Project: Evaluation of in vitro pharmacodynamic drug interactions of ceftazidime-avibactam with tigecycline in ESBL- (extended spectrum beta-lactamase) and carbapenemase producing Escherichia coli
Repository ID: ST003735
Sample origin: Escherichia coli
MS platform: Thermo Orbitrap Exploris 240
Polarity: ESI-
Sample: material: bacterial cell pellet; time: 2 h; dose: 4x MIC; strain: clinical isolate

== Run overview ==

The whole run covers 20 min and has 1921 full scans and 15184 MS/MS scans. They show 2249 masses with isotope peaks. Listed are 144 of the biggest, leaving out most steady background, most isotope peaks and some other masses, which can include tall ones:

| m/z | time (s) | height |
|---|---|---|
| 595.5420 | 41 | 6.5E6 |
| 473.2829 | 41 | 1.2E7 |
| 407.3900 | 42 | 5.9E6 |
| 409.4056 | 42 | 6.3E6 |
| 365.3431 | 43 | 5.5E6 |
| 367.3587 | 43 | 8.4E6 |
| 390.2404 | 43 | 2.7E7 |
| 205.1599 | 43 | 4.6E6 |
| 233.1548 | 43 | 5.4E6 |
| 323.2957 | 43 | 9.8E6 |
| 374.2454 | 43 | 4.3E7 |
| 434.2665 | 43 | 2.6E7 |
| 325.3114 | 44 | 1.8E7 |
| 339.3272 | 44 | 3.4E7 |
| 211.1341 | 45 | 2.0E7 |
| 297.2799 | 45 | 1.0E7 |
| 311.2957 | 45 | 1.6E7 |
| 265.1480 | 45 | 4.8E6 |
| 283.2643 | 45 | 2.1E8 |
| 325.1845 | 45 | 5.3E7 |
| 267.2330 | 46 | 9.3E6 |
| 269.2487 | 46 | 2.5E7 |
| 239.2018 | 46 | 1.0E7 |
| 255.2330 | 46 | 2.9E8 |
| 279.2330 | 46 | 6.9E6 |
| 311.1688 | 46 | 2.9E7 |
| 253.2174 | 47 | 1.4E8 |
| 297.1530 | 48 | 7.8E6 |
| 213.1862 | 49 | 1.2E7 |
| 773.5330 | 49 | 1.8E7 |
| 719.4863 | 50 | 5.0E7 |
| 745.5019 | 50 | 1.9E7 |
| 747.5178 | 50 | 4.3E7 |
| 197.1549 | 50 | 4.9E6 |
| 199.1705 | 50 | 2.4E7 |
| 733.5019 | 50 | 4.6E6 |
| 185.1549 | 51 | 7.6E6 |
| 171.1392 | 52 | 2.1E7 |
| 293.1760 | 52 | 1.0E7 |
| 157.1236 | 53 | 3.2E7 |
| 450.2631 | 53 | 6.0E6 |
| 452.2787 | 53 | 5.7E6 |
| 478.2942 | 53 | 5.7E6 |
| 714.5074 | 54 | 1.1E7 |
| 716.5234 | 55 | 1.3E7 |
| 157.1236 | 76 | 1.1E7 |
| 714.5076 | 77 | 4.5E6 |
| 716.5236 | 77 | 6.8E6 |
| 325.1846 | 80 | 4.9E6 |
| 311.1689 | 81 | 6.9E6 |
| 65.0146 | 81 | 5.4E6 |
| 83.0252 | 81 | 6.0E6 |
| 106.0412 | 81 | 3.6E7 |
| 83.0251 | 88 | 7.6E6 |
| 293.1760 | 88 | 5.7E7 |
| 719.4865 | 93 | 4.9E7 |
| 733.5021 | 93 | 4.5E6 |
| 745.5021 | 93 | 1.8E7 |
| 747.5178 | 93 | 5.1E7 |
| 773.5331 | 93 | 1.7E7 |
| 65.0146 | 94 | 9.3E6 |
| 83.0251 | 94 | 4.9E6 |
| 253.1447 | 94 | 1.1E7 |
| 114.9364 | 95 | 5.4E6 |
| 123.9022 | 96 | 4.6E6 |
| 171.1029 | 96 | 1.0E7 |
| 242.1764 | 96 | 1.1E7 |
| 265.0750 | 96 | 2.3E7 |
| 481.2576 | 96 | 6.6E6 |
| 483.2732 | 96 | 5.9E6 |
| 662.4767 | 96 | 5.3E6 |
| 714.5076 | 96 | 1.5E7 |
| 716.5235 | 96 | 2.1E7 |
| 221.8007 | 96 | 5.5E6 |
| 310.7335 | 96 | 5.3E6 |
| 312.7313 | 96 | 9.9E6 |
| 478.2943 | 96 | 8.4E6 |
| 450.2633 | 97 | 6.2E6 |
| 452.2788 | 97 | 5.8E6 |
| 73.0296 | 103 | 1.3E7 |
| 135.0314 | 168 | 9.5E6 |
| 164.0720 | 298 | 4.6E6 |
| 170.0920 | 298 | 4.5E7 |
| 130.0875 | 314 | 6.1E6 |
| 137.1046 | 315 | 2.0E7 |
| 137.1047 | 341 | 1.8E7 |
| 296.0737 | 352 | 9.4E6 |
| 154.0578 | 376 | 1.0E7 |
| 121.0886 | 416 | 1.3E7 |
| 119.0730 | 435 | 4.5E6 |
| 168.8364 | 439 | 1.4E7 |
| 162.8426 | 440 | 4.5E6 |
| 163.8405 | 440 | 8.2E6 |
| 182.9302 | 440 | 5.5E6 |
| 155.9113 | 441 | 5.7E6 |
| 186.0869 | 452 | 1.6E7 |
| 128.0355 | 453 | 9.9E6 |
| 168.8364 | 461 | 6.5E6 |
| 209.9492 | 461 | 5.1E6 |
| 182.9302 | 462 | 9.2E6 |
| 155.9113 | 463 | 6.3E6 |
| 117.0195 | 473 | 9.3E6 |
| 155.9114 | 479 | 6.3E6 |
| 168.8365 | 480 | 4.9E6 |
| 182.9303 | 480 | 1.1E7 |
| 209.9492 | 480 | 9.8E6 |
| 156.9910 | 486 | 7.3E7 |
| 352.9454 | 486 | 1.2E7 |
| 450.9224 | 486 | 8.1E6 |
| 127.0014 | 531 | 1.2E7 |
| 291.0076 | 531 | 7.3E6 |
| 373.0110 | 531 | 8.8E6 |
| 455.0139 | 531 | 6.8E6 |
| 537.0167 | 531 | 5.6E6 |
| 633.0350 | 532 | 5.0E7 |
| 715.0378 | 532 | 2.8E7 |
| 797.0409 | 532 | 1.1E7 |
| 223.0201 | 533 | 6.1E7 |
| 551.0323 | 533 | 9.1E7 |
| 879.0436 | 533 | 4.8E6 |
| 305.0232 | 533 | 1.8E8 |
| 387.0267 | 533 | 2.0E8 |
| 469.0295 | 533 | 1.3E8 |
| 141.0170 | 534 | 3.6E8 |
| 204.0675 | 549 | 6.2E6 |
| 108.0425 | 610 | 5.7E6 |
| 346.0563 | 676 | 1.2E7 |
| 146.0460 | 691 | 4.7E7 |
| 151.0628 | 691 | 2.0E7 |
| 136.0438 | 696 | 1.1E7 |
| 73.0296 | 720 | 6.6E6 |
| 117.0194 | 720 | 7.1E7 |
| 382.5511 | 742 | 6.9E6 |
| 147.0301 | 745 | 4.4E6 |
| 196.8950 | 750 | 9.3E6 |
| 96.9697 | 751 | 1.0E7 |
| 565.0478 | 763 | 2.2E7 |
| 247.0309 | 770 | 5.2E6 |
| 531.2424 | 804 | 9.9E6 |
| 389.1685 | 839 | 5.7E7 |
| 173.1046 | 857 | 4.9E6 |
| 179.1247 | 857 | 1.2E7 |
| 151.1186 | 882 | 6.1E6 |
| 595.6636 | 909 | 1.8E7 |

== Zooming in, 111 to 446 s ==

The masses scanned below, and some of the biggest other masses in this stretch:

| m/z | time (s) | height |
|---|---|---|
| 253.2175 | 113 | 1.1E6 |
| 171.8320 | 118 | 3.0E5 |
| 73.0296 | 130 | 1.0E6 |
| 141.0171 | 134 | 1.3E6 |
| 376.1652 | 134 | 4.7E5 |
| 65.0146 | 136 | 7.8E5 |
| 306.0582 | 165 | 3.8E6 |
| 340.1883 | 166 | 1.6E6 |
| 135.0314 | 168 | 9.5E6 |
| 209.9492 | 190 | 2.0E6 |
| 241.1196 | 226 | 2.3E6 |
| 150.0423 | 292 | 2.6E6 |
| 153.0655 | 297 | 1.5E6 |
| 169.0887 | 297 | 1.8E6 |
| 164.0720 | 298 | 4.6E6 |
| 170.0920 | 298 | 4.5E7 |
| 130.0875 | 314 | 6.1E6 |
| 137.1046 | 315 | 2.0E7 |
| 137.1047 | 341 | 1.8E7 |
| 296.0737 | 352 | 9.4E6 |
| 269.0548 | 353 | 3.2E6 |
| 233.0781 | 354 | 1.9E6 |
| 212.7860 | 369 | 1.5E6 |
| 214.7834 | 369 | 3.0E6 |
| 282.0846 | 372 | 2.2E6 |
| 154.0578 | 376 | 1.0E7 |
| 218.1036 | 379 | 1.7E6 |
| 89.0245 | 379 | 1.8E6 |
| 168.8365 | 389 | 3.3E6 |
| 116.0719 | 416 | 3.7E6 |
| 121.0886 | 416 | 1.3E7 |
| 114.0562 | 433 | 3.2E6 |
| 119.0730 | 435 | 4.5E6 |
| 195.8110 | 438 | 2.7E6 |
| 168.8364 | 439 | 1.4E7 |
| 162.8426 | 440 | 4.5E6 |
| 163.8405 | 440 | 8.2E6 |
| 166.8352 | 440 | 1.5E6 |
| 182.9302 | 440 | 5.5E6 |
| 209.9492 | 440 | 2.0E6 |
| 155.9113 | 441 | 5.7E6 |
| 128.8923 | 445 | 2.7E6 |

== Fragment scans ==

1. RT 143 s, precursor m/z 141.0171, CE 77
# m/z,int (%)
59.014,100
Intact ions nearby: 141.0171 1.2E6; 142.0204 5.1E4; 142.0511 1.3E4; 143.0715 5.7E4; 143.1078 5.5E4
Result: Tentative composition C4H6NaO4-. This ion alone may not settle the call.
Peak formulas, by exact mass: 59.014: C2H3O2- loss of C2H3NaO2

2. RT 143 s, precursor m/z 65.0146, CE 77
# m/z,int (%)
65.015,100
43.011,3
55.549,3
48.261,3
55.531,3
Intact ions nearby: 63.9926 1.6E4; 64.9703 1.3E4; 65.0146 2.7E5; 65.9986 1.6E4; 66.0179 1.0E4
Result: Composition C3HN2-; not identified further. A better scan would help confirm this.

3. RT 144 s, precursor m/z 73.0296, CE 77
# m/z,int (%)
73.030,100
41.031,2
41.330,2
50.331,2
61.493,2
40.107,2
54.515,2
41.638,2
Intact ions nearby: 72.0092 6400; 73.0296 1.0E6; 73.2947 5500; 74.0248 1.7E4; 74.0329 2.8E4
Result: Composition C3H5O2-; not identified further. A better scan would help confirm this.

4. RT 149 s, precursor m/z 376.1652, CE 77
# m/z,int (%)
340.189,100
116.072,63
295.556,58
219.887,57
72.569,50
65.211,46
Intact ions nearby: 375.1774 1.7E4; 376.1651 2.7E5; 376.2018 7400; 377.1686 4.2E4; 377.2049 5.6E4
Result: Composition C16H27ClN3O5-; not identified further. This ion alone may not settle the call. Much of the strong signal is not assigned to this ion.

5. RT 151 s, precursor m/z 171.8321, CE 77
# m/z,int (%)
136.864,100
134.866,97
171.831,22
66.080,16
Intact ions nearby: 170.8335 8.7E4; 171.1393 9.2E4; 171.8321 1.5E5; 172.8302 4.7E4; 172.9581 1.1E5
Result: Likely inorganic or metal-containing ion. A better scan would help confirm this.

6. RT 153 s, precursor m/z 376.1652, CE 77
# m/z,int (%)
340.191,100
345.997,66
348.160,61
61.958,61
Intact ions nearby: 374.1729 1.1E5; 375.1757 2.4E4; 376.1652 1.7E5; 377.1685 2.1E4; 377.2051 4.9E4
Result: Composition C16H27ClN3O5-; not identified further. This ion alone may not settle the call. Much of the strong signal is not assigned to this ion.

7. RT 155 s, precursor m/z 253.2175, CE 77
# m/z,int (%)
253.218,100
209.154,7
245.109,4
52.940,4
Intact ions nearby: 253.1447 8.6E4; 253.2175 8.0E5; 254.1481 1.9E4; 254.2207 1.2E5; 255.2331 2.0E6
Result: Composition C16H29O2-; not identified further. A better scan would help confirm this.

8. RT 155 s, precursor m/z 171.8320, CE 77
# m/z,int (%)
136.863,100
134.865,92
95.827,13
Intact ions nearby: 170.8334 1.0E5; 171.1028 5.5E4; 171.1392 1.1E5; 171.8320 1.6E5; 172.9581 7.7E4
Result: Likely inorganic or metal-containing ion. A better scan would help confirm this.

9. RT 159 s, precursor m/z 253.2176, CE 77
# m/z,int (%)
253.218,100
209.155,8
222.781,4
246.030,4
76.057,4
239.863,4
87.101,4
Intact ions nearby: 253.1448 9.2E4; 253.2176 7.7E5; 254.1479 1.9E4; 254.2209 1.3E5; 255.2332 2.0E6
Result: Composition C16H29O2-; not identified further. May be an in-source fragment.

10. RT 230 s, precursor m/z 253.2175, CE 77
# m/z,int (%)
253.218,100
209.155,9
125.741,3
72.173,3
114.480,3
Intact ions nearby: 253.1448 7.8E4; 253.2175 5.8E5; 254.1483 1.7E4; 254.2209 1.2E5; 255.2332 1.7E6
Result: Likely formula C16H30O2 ([M-H]-, ion C16H29O2-). A better scan would help confirm this.
Peak formulas, by exact mass: 209.155: C13H21O2- loss of C3H8 | 253.218: precursor

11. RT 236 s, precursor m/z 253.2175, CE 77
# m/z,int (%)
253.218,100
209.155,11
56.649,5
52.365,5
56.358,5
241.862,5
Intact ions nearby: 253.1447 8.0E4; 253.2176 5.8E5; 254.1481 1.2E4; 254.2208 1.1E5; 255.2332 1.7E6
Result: Composition C16H29O2-; not identified further. A better scan would help confirm this.

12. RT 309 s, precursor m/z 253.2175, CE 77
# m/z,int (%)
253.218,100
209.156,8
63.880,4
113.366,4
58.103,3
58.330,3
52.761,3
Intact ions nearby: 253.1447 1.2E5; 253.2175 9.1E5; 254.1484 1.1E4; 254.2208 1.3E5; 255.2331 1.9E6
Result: Composition C16H29O2-; not identified further. A better scan would help confirm this.

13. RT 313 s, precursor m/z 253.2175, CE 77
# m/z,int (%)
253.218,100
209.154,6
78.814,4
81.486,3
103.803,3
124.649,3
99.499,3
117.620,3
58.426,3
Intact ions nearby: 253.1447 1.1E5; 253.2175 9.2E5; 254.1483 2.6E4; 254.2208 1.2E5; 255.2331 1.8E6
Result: Composition C16H29O2-; not identified further. A better scan would help confirm this.

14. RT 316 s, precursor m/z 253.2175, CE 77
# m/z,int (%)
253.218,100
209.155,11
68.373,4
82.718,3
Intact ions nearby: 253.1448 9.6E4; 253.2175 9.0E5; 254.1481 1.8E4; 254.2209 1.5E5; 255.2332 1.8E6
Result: Likely formula C16H30O2 ([M-H]-, ion C16H29O2-). A better scan would help confirm this.
Peak formulas, by exact mass: 209.155: C13H21O2- loss of C3H8 | 253.218: precursor

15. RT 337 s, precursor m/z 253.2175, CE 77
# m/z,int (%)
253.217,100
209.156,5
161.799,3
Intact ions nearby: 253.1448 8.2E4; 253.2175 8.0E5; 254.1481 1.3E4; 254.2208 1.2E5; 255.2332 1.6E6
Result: Composition C16H29O2-; not identified further. A better scan would help confirm this.

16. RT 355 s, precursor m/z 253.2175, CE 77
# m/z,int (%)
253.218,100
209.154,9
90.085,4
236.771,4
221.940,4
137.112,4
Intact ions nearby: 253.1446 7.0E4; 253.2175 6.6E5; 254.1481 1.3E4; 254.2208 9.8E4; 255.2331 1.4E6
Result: Likely formula C16H30O2 ([M-H]-, ion C16H29O2-).

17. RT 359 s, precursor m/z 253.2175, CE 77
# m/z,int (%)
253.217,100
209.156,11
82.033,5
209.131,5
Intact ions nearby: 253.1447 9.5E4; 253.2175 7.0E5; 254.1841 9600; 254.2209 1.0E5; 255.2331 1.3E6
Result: Composition C16H29O2-; not identified further. A better scan would help confirm this.

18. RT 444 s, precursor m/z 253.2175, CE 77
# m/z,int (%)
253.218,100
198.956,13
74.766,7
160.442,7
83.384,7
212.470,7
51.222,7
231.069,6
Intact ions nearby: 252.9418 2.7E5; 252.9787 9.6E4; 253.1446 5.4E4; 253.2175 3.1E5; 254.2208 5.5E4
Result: Composition C16H29O2-; not identified further. A better scan would help confirm this. The spectrum may be mixed.

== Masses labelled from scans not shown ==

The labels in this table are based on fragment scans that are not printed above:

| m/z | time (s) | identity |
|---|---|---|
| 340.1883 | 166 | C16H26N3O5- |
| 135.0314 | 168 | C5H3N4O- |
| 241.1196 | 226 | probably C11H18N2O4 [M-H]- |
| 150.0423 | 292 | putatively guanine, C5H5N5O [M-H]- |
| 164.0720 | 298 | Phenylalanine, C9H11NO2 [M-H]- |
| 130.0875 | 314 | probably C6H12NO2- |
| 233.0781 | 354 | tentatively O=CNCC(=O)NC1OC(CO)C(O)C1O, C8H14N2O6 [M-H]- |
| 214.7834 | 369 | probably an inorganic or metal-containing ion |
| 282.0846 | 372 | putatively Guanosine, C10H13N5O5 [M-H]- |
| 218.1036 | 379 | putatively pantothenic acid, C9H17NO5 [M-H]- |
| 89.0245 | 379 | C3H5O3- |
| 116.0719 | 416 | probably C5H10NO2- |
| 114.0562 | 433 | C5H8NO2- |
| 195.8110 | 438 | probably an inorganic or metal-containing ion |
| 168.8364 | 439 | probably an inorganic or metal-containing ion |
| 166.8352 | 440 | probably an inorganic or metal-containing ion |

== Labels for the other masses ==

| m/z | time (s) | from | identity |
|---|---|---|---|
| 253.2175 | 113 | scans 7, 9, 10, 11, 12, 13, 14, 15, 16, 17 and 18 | probably C16H30O2 [M-H]- |
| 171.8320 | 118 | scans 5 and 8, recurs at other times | probably an inorganic or metal-containing ion (perhaps background, or a peak's tail) |
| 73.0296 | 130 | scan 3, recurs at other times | probably C3H5O2- (perhaps background, or a peak's tail) |
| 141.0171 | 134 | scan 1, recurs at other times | tentatively C4H6NaO4- (perhaps background, or a peak's tail) |
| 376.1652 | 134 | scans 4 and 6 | probably C16H27ClN3O5- (the spectrum may be mixed) |
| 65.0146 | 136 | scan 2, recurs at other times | probably C3HN2- (perhaps background, or a peak's tail) |
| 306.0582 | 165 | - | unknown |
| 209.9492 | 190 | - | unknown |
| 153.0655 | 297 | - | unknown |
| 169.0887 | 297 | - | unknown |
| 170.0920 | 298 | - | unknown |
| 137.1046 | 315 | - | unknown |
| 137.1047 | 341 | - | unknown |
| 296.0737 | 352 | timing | probably [M+NO3]- of the molecule that gives 233.0781 (tentatively O=CNCC(=O)NC1OC(CO)C(O)C1O) |
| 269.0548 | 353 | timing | probably [M+Cl]- of the molecule that gives 233.0781 (tentatively O=CNCC(=O)NC1OC(CO)C(O)C1O) |
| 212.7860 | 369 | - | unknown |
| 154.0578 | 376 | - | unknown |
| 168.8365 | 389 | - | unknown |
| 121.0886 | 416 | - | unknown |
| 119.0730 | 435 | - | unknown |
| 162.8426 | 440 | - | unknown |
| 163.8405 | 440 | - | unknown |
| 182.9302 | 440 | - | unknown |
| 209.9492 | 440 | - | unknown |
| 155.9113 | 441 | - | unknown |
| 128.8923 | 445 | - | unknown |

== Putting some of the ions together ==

- At 354 s, 3 masses probably come from one molecule, tentatively O=CNCC(=O)NC1OC(CO)C(O)C1O (C8H14N2O6): 233.0781 [M-H]-, 269.0548 [M+Cl]- and 296.0737 [M+NO3]-.